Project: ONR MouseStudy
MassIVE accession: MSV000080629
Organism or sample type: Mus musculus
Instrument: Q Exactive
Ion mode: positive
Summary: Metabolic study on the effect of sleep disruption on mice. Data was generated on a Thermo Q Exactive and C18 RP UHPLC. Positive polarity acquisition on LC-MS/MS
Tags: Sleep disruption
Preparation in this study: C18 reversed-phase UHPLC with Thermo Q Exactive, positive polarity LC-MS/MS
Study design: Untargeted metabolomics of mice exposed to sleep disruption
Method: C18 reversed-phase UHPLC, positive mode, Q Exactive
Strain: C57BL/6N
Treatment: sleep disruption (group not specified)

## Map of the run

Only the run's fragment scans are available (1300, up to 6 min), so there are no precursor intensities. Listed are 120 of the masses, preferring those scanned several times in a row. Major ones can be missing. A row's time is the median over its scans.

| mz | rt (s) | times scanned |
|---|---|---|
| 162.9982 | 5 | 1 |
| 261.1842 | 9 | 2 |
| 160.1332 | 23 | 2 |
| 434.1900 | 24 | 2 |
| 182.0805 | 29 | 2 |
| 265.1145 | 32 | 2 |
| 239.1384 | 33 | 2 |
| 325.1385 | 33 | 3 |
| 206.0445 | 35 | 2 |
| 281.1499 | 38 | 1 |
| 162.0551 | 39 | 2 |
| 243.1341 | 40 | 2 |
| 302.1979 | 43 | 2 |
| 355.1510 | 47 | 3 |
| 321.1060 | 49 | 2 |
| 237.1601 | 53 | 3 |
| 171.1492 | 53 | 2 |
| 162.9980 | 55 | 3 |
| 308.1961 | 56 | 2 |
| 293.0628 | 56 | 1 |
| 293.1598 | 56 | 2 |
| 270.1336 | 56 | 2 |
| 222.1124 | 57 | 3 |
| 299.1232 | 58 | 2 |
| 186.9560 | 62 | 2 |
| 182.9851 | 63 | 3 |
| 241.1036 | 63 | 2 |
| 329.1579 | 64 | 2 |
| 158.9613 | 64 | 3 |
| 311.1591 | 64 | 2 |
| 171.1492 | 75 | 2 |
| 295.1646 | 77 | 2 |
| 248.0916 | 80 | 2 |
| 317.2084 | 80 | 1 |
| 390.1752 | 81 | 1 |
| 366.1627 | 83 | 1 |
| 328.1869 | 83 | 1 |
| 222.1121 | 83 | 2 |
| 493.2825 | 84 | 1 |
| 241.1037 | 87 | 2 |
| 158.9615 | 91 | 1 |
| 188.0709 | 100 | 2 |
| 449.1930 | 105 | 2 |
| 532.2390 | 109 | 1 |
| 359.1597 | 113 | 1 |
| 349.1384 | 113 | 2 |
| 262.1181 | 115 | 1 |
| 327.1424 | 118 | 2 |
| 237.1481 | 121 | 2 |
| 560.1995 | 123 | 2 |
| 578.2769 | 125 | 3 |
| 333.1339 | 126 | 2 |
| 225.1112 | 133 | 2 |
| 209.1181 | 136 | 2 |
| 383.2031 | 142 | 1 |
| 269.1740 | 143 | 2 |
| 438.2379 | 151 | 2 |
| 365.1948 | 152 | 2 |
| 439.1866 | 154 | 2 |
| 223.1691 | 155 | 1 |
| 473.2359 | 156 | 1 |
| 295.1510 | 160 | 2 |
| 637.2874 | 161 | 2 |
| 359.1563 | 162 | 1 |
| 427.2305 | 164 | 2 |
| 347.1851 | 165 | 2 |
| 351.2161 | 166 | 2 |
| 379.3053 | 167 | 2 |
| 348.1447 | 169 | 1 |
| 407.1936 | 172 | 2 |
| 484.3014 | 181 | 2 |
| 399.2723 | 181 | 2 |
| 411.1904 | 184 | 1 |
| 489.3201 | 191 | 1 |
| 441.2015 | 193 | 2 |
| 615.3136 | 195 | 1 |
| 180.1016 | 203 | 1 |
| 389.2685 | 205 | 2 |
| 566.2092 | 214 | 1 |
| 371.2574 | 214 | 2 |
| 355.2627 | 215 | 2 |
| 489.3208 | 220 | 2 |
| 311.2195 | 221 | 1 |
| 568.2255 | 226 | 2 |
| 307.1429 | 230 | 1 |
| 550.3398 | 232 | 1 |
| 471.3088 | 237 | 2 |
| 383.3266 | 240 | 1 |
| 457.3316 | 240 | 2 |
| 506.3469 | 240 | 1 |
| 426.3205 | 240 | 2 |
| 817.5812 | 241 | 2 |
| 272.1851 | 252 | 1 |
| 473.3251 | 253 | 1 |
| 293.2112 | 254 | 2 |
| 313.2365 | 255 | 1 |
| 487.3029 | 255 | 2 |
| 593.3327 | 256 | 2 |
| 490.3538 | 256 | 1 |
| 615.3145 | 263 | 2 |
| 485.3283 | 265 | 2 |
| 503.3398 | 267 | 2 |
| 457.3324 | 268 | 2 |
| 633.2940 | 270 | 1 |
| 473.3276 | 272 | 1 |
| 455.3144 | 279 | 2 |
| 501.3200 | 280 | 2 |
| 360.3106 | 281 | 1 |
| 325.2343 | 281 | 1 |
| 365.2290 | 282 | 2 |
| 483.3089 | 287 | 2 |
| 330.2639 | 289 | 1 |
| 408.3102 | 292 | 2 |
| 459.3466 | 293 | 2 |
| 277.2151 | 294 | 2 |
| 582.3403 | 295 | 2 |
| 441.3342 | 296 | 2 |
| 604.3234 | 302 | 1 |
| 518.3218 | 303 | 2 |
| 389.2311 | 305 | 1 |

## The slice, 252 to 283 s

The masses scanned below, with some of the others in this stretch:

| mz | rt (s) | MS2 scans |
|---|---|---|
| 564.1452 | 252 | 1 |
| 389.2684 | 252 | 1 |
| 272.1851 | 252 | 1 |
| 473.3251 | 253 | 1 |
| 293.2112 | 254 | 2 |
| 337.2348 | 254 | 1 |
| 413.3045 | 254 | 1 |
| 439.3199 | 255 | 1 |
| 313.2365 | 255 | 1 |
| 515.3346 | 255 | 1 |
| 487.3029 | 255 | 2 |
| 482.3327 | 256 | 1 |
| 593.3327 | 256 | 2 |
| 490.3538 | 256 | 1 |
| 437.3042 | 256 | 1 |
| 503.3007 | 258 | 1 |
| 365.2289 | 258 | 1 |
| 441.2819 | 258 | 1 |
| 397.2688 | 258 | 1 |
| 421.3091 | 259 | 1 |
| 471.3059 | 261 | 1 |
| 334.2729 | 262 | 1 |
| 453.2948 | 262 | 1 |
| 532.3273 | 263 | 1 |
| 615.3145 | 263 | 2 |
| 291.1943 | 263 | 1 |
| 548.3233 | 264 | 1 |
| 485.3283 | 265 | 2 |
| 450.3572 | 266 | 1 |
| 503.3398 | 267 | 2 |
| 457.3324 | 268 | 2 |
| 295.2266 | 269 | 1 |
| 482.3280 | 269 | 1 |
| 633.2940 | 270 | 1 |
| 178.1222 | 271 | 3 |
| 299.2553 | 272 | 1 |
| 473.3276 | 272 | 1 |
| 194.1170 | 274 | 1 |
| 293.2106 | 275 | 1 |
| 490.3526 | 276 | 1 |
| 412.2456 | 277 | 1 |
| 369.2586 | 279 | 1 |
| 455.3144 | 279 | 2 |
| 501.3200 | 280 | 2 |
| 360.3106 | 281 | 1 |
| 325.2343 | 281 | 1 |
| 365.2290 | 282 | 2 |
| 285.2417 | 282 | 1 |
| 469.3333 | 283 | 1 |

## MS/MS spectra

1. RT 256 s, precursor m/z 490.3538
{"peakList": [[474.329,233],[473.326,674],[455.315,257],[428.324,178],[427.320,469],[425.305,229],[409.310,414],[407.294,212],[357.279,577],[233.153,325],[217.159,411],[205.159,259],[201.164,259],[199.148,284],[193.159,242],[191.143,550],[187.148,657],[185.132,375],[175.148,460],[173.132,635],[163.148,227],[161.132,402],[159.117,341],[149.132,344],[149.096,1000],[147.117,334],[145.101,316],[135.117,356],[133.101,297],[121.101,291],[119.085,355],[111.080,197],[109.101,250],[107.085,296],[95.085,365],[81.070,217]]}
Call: Likely formula C29H44O5 ([M+NH4]+, ion C29H48NO5+).
Peak assignments:
- 473.326 C29H45O5+
- 455.315 C29H43O4+
- 427.320 C28H43O3+
- 425.305 C28H41O3+
- 409.310 C28H41O2+
- 407.294 C28H39O2+
- 357.279 C24H37O2+
- 233.153 C15H21O2+
- 217.159 C15H21O+
- 205.159 C14H21O+
- 201.164 C15H21+
- 199.148 C15H19+
- 193.159 C13H21O+
- 191.143 C13H19O+
- 187.148 C14H19+
- 185.132 C14H17+
- 175.148 C13H19+
- 173.132 C13H17+
- 163.148 C12H19+
- 161.132 C12H17+
- 159.117 C12H15+
- 149.132 C11H17+
- 149.096 C10H13O+
- 147.117 C11H15+
- 145.101 C11H13+
- 135.117 C10H15+
- 133.101 C10H13+
- 121.101 C9H13+
- 119.085 C9H11+
- 111.080 C7H11O+
- 109.101 C8H13+
- 107.085 C8H11+
- 95.085 C7H11+
- 81.070 C6H9+

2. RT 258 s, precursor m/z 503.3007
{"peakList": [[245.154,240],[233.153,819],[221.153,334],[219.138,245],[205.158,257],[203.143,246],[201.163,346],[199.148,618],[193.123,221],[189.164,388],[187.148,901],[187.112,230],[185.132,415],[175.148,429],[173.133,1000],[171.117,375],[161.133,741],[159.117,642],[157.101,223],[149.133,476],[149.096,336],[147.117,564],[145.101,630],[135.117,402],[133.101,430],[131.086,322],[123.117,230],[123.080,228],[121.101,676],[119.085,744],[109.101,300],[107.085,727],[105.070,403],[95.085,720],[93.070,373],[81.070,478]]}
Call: Likely formula C29H42O7 ([M+H]+, ion C29H43O7+).
Peak assignments:
- 245.154 C16H21O2+
- 233.153 C15H21O2+
- 221.153 C14H21O2+
- 219.138 C14H19O2+
- 205.158 C14H21O+
- 203.143 C14H19O+
- 201.163 C15H21+
- 199.148 C15H19+
- 193.123 C12H17O2+
- 189.164 C14H21+
- 187.148 C14H19+
- 187.112 C13H15O+
- 185.132 C14H17+
- 175.148 C13H19+
- 173.133 C13H17+
- 171.117 C13H15+
- 161.133 C12H17+
- 159.117 C12H15+
- 157.101 C12H13+
- 149.133 C11H17+
- 149.096 C10H13O+
- 147.117 C11H15+
- 145.101 C11H13+
- 135.117 C10H15+
- 133.101 C10H13+
- 131.086 C10H11+
- 123.117 C9H15+
- 123.080 C8H11O+
- 121.101 C9H13+
- 119.085 C9H11+
- 109.101 C8H13+
- 107.085 C8H11+
- 105.070 C8H9+
- 95.085 C7H11+
- 93.070 C7H9+
- 81.070 C6H9+

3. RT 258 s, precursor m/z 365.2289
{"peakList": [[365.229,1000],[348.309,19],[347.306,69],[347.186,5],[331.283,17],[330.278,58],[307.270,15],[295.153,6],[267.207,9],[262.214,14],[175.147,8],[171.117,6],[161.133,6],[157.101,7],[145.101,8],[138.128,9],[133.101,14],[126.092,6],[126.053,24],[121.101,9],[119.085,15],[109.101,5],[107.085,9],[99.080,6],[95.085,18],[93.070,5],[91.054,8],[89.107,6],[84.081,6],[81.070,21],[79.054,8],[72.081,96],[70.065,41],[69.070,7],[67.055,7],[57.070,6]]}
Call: By mass alone: 171.117 C13H15+, 161.133 C12H17+, 157.101 C12H13+, 145.101 C11H13+, 138.128 C9H16N+, 133.101 C10H13+, 126.092 C7H12NO+, 121.101 C9H13+, 119.085 C9H11+, 109.101 C8H13+, 107.085 C8H11+, 95.085 C7H11+, 93.070 C7H9+, 91.054 C7H7+, 89.107 C4H13N2+, 84.081 C5H10N+, 81.070 C6H9+, 79.054 C6H7+, 72.081 C4H10N+, 70.065 C4H8N+, 69.070 C5H9+, 67.055 C5H7+, 57.070 C4H9+.

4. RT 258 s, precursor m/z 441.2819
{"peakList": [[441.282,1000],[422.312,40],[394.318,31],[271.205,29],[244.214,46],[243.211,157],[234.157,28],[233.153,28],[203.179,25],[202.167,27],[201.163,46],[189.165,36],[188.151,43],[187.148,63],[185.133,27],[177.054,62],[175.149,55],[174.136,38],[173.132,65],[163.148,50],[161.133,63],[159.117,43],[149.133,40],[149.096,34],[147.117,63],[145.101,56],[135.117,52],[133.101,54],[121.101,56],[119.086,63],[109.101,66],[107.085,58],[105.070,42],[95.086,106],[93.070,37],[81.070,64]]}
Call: Formula candidates: C24H41O7+, score 0.15. By mass alone: 173.132 C13H17+, 163.148 C12H19+, 161.133 C12H17+, 159.117 C12H15+, 149.133 C11H17+, 147.117 C11H15+, 145.101 C11H13+, 135.117 C10H15+, 133.101 C10H13+, 121.101 C9H13+, 119.086 C9H11+, 109.101 C8H13+, 107.085 C8H11+, 105.070 C8H9+, 95.086 C7H11+, 93.070 C7H9+, 81.070 C6H9+.

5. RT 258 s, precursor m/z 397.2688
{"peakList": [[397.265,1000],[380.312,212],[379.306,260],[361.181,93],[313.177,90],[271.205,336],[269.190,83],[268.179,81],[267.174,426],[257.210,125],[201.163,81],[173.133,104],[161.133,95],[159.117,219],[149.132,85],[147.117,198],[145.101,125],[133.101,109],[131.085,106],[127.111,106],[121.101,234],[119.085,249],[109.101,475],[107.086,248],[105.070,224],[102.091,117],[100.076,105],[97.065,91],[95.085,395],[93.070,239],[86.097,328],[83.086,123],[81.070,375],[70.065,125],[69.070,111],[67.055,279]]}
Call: Formula candidates: C21H37N2O5+, score 0.45. By mass alone: 173.133 C13H17+, 161.133 C12H17+, 159.117 C12H15+, 149.132 C11H17+, 147.117 C11H15+, 145.101 C11H13+, 133.101 C10H13+, 131.085 C10H11+, 121.101 C9H13+, 119.085 C9H11+, 109.101 C8H13+, 107.086 C8H11+, 105.070 C8H9+, 100.076 C5H10NO+, 95.085 C7H11+, 93.070 C7H9+, 86.097 C5H12N+, 83.086 C6H11+, 81.070 C6H9+, 70.065 C4H8N+, 69.070 C5H9+, 67.055 C5H7+.

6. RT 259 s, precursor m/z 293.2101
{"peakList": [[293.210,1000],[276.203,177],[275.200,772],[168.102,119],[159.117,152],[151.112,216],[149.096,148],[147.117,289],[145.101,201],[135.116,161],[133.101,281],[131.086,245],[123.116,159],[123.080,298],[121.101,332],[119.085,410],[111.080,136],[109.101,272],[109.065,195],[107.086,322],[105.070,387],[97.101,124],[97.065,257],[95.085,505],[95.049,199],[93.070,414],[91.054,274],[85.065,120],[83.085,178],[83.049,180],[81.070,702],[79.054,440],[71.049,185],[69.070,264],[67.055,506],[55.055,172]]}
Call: Composition C18H29O3+; not identified further.
Peak assignments:
- 293.210 C18H29O3+ (precursor)
- 275.200 C18H27O2+
- 159.117 C12H15+
- 151.112 C10H15O+
- 149.096 C10H13O+
- 147.117 C11H15+
- 145.101 C11H13+
- 135.116 C10H15+
- 133.101 C10H13+
- 131.086 C10H11+
- 123.116 C9H15+
- 123.080 C8H11O+
- 121.101 C9H13+
- 119.085 C9H11+
- 111.080 C7H11O+
- 109.101 C8H13+
- 109.065 C7H9O+
- 107.086 C8H11+
- 105.070 C8H9+
- 97.101 C7H13+
- 97.065 C6H9O+
- 95.085 C7H11+
- 95.049 C6H7O+
- 93.070 C7H9+
- 91.054 C7H7+
- 85.065 C5H9O+
- 83.085 C6H11+
- 83.049 C5H7O+
- 81.070 C6H9+
- 79.054 C6H7+
- 71.049 C4H7O+
- 69.070 C5H9+
- 67.055 C5H7+
- 55.055 C4H7+

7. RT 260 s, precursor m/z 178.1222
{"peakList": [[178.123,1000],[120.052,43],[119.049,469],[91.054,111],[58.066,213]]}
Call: Composition C11H16NO+; not identified further.
Peak assignments:
- 178.123 C11H16NO+ (precursor)
- 119.049 C8H7O+
- 91.054 C7H7+
- 58.066 C3H8N+
Structure candidates for C11H16NO [M]+, most likely first:
- (3-formylphenyl)methyl-trimethylazanium, C[N+](C)(C)Cc1cccc(C=O)c1 34%
- (2-formylphenyl)methyl-trimethylazanium, C[N+](C)(C)Cc1ccccc1C=O 27%
- trimethyl(phenacyl)azanium, C[N+](C)(C)CC(=O)c1ccccc1 16%
- (4-formylphenyl)methyl-trimethylazanium, C[N+](C)(C)Cc1ccc(C=O)cc1 4%
- something else 19%

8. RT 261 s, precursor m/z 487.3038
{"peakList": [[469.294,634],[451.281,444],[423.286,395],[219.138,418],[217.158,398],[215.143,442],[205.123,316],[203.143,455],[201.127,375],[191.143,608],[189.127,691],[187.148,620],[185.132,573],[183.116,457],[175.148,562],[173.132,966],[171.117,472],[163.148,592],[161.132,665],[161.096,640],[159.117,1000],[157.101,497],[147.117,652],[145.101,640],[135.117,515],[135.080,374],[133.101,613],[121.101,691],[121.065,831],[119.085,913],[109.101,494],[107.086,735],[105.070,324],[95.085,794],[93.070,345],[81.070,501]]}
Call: Composition C29H43O6+; not identified further.
Peak assignments:
- 469.294 C29H41O5+
- 219.138 C14H19O2+
- 217.158 C15H21O+
- 215.143 C15H19O+
- 205.123 C13H17O2+
- 203.143 C14H19O+
- 201.127 C14H17O+
- 191.143 C13H19O+
- 189.127 C13H17O+
- 187.148 C14H19+
- 185.132 C14H17+
- 183.116 C14H15+
- 175.148 C13H19+
- 173.132 C13H17+
- 171.117 C13H15+
- 163.148 C12H19+
- 161.132 C12H17+
- 161.096 C11H13O+
- 159.117 C12H15+
- 157.101 C12H13+
- 147.117 C11H15+
- 145.101 C11H13+
- 135.117 C10H15+
- 135.080 C9H11O+
- 133.101 C10H13+
- 121.101 C9H13+
- 121.065 C8H9O+
- 119.085 C9H11+
- 109.101 C8H13+
- 107.086 C8H11+
- 105.070 C8H9+
- 95.085 C7H11+
- 93.070 C7H9+
- 81.070 C6H9+

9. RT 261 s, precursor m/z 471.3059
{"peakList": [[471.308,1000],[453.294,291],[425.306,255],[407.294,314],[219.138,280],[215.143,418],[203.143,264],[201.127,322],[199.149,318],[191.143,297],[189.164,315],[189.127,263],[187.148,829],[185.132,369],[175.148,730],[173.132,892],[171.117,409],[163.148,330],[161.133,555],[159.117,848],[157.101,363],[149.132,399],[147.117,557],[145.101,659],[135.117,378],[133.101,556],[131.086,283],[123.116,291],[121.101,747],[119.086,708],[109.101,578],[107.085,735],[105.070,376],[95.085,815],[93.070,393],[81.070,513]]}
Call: Likely formula C27H44O5 ([M+Na]+, ion C27H44NaO5+). This ion alone may not settle the call.
Peak assignments:
- 471.308 C27H44NaO5+ (precursor)
- 407.294 C26H40NaO2+
- 219.138 C14H19O2+
- 215.143 C15H19O+
- 203.143 C14H19O+
- 201.127 C14H17O+
- 199.149 C15H19+
- 191.143 C13H19O+
- 189.164 C14H21+
- 189.127 C13H17O+
- 187.148 C14H19+
- 185.132 C14H17+
- 175.148 C13H19+
- 173.132 C13H17+
- 171.117 C13H15+
- 163.148 C12H19+
- 161.133 C12H17+
- 159.117 C12H15+
- 157.101 C12H13+
- 149.132 C11H17+
- 147.117 C11H15+
- 145.101 C11H13+
- 135.117 C10H15+
- 133.101 C10H13+
- 131.086 C10H11+
- 123.116 C9H15+
- 121.101 C9H13+
- 119.086 C9H11+
- 109.101 C8H13+
- 107.085 C8H11+
- 105.070 C8H9+
- 95.085 C7H11+
- 93.070 C7H9+
- 81.070 C6H9+

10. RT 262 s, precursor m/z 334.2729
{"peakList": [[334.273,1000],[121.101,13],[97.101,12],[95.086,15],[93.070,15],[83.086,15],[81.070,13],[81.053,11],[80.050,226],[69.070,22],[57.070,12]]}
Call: Likely 16-pyridin-1-ium-1-ylhexadecanoic acid, O=C(O)CCCCCCCCCCCCCCC[n+]1ccccc1 or a close isomer (C21H36NO2, [M]+).
Peak assignments:
- 334.273 C21H36NO2+ (precursor)
- 121.101 C9H13+
- 97.101 C7H13+
- 95.086 C7H11+
- 93.070 C7H9+
- 83.086 C6H11+
- 81.070 C6H9+
- 80.050 C5H6N+
- 69.070 C5H9+
- 57.070 C4H9+

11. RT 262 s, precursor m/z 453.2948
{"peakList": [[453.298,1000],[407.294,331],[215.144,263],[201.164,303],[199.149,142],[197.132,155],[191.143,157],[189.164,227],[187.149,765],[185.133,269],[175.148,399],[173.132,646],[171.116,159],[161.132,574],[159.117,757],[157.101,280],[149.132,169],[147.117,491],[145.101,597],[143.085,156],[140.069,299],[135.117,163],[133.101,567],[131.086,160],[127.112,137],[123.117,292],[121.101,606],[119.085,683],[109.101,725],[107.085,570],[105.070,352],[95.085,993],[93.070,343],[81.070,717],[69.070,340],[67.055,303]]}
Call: Best ion formula, uncertain: C27H42NaO4+. This ion alone may not settle the call.
Peak assignments:
- 453.298 C27H42NaO4+ (precursor)
- 215.144 C15H19O+
- 201.164 C15H21+
- 199.149 C15H19+
- 197.132 C15H17+
- 191.143 C13H19O+
- 189.164 C14H21+
- 187.149 C14H19+
- 185.133 C14H17+
- 175.148 C13H19+
- 173.132 C13H17+
- 171.116 C13H15+
- 161.132 C12H17+
- 159.117 C12H15+
- 157.101 C12H13+
- 149.132 C11H17+
- 147.117 C11H15+
- 145.101 C11H13+
- 143.085 C11H11+
- 135.117 C10H15+
- 133.101 C10H13+
- 131.086 C10H11+
- 127.112 C8H15O+
- 123.117 C9H15+
- 121.101 C9H13+
- 119.085 C9H11+
- 109.101 C8H13+
- 107.085 C8H11+
- 105.070 C8H9+
- 95.085 C7H11+
- 93.070 C7H9+
- 81.070 C6H9+
- 69.070 C5H9+
- 67.055 C5H7+

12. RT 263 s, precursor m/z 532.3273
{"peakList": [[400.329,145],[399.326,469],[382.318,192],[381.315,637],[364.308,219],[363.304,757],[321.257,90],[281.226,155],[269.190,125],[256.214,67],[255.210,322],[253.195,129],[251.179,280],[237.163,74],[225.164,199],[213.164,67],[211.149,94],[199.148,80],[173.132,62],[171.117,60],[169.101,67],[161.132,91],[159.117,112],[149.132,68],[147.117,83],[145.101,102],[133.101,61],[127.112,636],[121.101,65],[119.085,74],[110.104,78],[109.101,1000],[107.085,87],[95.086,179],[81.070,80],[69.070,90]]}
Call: Best ion formula, uncertain: C27H50NO7S+.
Peak assignments:
- 321.257 C24H33+
- 281.226 C21H29+
- 269.190 C19H25O+
- 255.210 C19H27+
- 253.195 C19H25+
- 251.179 C19H23+
- 237.163 C18H21+
- 225.164 C17H21+
- 213.164 C16H21+
- 211.149 C16H19+
- 199.148 C15H19+
- 173.132 C13H17+
- 171.117 C13H15+
- 169.101 C13H13+
- 161.132 C12H17+
- 159.117 C12H15+
- 149.132 C11H17+
- 147.117 C11H15+
- 145.101 C11H13+
- 133.101 C10H13+
- 127.112 C8H15O+
- 121.101 C9H13+
- 119.085 C9H11+
- 109.101 C8H13+
- 107.085 C8H11+
- 95.086 C7H11+
- 81.070 C6H9+
- 69.070 C5H9+

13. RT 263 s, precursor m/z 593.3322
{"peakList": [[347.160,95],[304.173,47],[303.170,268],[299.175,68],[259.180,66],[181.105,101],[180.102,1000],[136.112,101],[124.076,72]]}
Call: Tentatively Urobilinogen, CCC1=C(C)C(Cc2[nH]c(Cc3[nH]c(CC4NC(=O)C(C)=C4CC)c(C)c3CCC(=O)O)c(CCC(=O)O)c2C)NC1=O (C33H44N4O6, [M+H]+).
Peak assignments:
- 347.160 C18H23N2O5+
- 303.170 C17H23N2O3+
- 299.175 C18H23N2O2+
- 259.180 C16H23N2O+
- 180.102 C10H14NO2+
- 136.112 C9H14N+
- 124.076 C7H10NO+
Structure candidates for C33H44N4O6 [M+H]+, most likely first:
- Urobilinogen, CCC1=C(C)C(Cc2[nH]c(Cc3[nH]c(CC4NC(=O)C(C)=C4CC)c(C)c3CCC(=O)O)c(CCC(=O)O)c2C)NC1=O 60%
- CCC1=C(C)C(Cc2[nH]c(Cc3[nH]c(CC4NC(=O)C(CC)=C4C)c(C)c3CCC(=O)O)c(CCC(=O)O)c2C)NC1=O 8%
- something else 32%

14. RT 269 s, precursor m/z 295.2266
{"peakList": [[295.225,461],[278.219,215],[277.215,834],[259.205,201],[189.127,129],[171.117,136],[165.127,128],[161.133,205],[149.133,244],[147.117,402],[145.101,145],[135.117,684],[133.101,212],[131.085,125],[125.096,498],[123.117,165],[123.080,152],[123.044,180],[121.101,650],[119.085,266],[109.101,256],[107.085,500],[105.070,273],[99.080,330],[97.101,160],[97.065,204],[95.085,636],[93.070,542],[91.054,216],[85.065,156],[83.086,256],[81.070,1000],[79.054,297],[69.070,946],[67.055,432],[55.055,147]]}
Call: Composition C18H31O3+; not identified further.
Peak assignments:
- 295.225 C18H31O3+ (precursor)
- 277.215 C18H29O2+
- 259.205 C18H27O+
- 165.127 C11H17O+
- 161.133 C12H17+
- 149.133 C11H17+
- 147.117 C11H15+
- 145.101 C11H13+
- 135.117 C10H15+
- 133.101 C10H13+
- 131.085 C10H11+
- 125.096 C8H13O+
- 123.117 C9H15+
- 123.080 C8H11O+
- 123.044 C7H7O2+
- 121.101 C9H13+
- 119.085 C9H11+
- 109.101 C8H13+
- 107.085 C8H11+
- 105.070 C8H9+
- 99.080 C6H11O+
- 97.101 C7H13+
- 97.065 C6H9O+
- 95.085 C7H11+
- 93.070 C7H9+
- 91.054 C7H7+
- 85.065 C5H9O+
- 83.086 C6H11+
- 81.070 C6H9+
- 79.054 C6H7+
- 69.070 C5H9+
- 67.055 C5H7+
- 55.055 C4H7+

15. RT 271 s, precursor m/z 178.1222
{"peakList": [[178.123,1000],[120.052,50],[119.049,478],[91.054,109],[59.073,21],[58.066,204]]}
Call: Composition C11H16NO+; not identified further.
Peak assignments:
- 178.123 C11H16NO+ (precursor)
- 119.049 C8H7O+
- 91.054 C7H7+
- 58.066 C3H8N+
Structure candidates for C11H16NO [M]+, most likely first:
- (3-formylphenyl)methyl-trimethylazanium, C[N+](C)(C)Cc1cccc(C=O)c1 34%
- (2-formylphenyl)methyl-trimethylazanium, C[N+](C)(C)Cc1ccccc1C=O 27%
- trimethyl(phenacyl)azanium, C[N+](C)(C)CC(=O)c1ccccc1 16%
- (4-formylphenyl)methyl-trimethylazanium, C[N+](C)(C)Cc1ccc(C=O)cc1 4%
- something else 19%

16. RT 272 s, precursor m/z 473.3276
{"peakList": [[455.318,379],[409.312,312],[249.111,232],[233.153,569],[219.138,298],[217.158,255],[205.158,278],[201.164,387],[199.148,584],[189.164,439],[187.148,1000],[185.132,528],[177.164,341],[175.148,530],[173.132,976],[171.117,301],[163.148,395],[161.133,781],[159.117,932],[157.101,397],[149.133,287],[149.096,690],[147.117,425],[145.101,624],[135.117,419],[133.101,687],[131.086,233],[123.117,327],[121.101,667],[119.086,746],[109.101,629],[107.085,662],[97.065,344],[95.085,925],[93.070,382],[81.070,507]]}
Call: C29H44O5, [M+H]+: Hecogenin acetate or an isomer (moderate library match). CC(=O)OC1CCC2(C)C(CCC3C2CC(=O)C2(C)C3CC3OC4(CCC(C)CO4)C(C)C32)C1.
Peak assignments:
- 205.158 C14H21O+
- 201.164 C15H21+
- 199.148 C15H19+
- 187.148 C14H19+
- 185.132 C14H17+
- 177.164 C13H21+
- 175.148 C13H19+
- 173.132 C13H17+
- 171.117 C13H15+
- 163.148 C12H19+
- 161.133 C12H17+
- 159.117 C12H15+
- 157.101 C12H13+
- 149.133 C11H17+
- 147.117 C11H15+
- 145.101 C11H13+
- 133.101 C10H13+
- 131.086 C10H11+
- 123.117 C9H15+
- 121.101 C9H13+
- 119.086 C9H11+
- 109.101 C8H13+
- 107.085 C8H11+

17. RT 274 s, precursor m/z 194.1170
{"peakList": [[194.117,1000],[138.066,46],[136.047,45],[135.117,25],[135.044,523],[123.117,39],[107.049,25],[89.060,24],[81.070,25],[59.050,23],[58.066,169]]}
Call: Composition C11H16NO2+; not identified further.
Peak assignments:
- 194.117 C11H16NO2+ (precursor)
- 135.117 C10H15+
- 135.044 C8H7O2+
- 123.117 C9H15+
- 107.049 C7H7O+
- 81.070 C6H9+
- 59.050 C3H7O+
- 58.066 C3H8N+
Structure candidates for C11H16NO2 [M]+, most likely first:
- (4-carboxyphenyl)methyl-trimethylazanium, C[N+](C)(C)Cc1ccc(C(=O)O)cc1 15%
- something else 85%

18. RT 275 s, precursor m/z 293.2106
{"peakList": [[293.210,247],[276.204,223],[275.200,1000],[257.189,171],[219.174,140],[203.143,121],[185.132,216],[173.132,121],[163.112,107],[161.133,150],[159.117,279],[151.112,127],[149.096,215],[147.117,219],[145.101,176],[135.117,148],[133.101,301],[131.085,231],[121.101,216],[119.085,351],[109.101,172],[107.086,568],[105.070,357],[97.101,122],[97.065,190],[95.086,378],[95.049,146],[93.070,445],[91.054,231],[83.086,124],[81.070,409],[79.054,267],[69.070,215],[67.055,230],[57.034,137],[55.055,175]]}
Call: Composition C18H29O3+; not identified further. Likely class: Fatty Acyls.
Peak assignments:
- 293.210 C18H29O3+ (precursor)
- 275.200 C18H27O2+
- 257.189 C18H25O+
- 219.174 C15H23O+
- 203.143 C14H19O+
- 173.132 C13H17+
- 163.112 C11H15O+
- 161.133 C12H17+
- 159.117 C12H15+
- 151.112 C10H15O+
- 149.096 C10H13O+
- 147.117 C11H15+
- 145.101 C11H13+
- 135.117 C10H15+
- 133.101 C10H13+
- 131.085 C10H11+
- 121.101 C9H13+
- 119.085 C9H11+
- 109.101 C8H13+
- 107.086 C8H11+
- 105.070 C8H9+
- 97.101 C7H13+
- 97.065 C6H9O+
- 95.086 C7H11+
- 95.049 C6H7O+
- 93.070 C7H9+
- 91.054 C7H7+
- 83.086 C6H11+
- 81.070 C6H9+
- 79.054 C6H7+
- 69.070 C5H9+
- 67.055 C5H7+
- 57.034 C3H5O+
- 55.055 C4H7+

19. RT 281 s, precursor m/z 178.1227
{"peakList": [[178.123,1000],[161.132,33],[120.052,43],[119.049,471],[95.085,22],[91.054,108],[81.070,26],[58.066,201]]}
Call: Composition C11H16NO+; not identified further.
Peak assignments:
- 178.123 C11H16NO+ (precursor)
- 119.049 C8H7O+
- 95.085 C7H11+
- 91.054 C7H7+
- 81.070 C6H9+
- 58.066 C3H8N+
Structure candidates for C11H16NO [M]+, most likely first:
- (3-formylphenyl)methyl-trimethylazanium, C[N+](C)(C)Cc1cccc(C=O)c1 34%
- (2-formylphenyl)methyl-trimethylazanium, C[N+](C)(C)Cc1ccccc1C=O 27%
- trimethyl(phenacyl)azanium, C[N+](C)(C)CC(=O)c1ccccc1 16%
- (4-formylphenyl)methyl-trimethylazanium, C[N+](C)(C)Cc1ccc(C=O)cc1 4%
- something else 19%

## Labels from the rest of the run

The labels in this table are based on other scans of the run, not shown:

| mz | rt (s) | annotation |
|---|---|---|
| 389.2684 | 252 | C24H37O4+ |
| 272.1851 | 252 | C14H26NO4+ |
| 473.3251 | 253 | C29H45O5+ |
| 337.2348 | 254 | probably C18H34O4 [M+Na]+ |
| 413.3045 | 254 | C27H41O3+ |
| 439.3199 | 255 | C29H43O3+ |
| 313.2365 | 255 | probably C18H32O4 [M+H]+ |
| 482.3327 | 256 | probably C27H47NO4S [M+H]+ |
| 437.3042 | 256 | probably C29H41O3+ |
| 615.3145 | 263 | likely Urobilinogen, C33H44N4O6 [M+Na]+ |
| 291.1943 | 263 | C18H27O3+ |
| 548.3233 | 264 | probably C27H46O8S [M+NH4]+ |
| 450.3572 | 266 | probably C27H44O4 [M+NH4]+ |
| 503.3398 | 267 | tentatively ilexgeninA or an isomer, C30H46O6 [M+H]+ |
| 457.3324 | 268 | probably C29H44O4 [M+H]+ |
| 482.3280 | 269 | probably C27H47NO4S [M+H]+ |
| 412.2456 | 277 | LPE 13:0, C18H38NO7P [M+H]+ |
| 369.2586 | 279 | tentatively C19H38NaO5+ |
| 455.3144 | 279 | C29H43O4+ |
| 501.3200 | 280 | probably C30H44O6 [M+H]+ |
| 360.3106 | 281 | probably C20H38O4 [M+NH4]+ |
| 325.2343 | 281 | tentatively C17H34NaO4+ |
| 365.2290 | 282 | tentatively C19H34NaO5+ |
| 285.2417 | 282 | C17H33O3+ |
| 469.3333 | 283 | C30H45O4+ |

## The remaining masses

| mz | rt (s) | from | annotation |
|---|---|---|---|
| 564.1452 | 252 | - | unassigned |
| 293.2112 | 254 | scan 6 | C18H29O3+ |
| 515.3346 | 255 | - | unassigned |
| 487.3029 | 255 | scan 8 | C29H43O6+ |
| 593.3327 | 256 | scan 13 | tentatively Urobilinogen, C33H44N4O6 [M+H]+ |
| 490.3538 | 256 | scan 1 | probably C29H44O5 [M+NH4]+ |
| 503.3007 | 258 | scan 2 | probably C29H42O7 [M+H]+ |
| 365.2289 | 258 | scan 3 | unassigned |
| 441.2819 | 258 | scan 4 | unassigned |
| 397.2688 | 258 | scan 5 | unassigned |
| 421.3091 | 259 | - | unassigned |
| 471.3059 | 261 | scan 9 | probably C27H44O5 [M+Na]+ |
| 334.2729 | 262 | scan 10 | likely 16-pyridin-1-ium-1-ylhexadecanoic acid or an isomer, C21H36NO2 [M]+ |
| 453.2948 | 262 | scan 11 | tentatively C27H42NaO4+ |
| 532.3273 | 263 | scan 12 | tentatively C27H50NO7S+ |
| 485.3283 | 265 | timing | probably [M+H-H2O]+ of the molecule that gives 503.3398 (tentatively ilexgeninA or an isomer) |
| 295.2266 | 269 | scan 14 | C18H31O3+ |
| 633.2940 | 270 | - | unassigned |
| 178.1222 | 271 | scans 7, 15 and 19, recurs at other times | C11H16NO+ (perhaps background, or a peak's tail) |
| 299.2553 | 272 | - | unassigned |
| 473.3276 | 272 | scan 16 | tentatively Hecogenin acetate or an isomer, C29H44O5 [M+H]+ |
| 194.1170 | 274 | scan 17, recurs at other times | C11H16NO2+ (perhaps background, or a peak's tail) |
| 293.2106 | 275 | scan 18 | C18H29O3+ |
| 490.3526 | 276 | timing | probably [M+NH4]+ of the molecule that gives 473.3276 (tentatively Hecogenin acetate or an isomer) |

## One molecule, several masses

- At 267 s, 2 masses probably come from one molecule, tentatively ilexgeninA or an isomer (C30H46O6): 503.3398 [M+H]+ and 485.3283 [M+H-H2O]+.
- At 272 s, 2 masses probably come from one molecule, tentatively Hecogenin acetate or an isomer (C29H44O5): 473.3276 [M+H]+ and 490.3526 [M+NH4]+.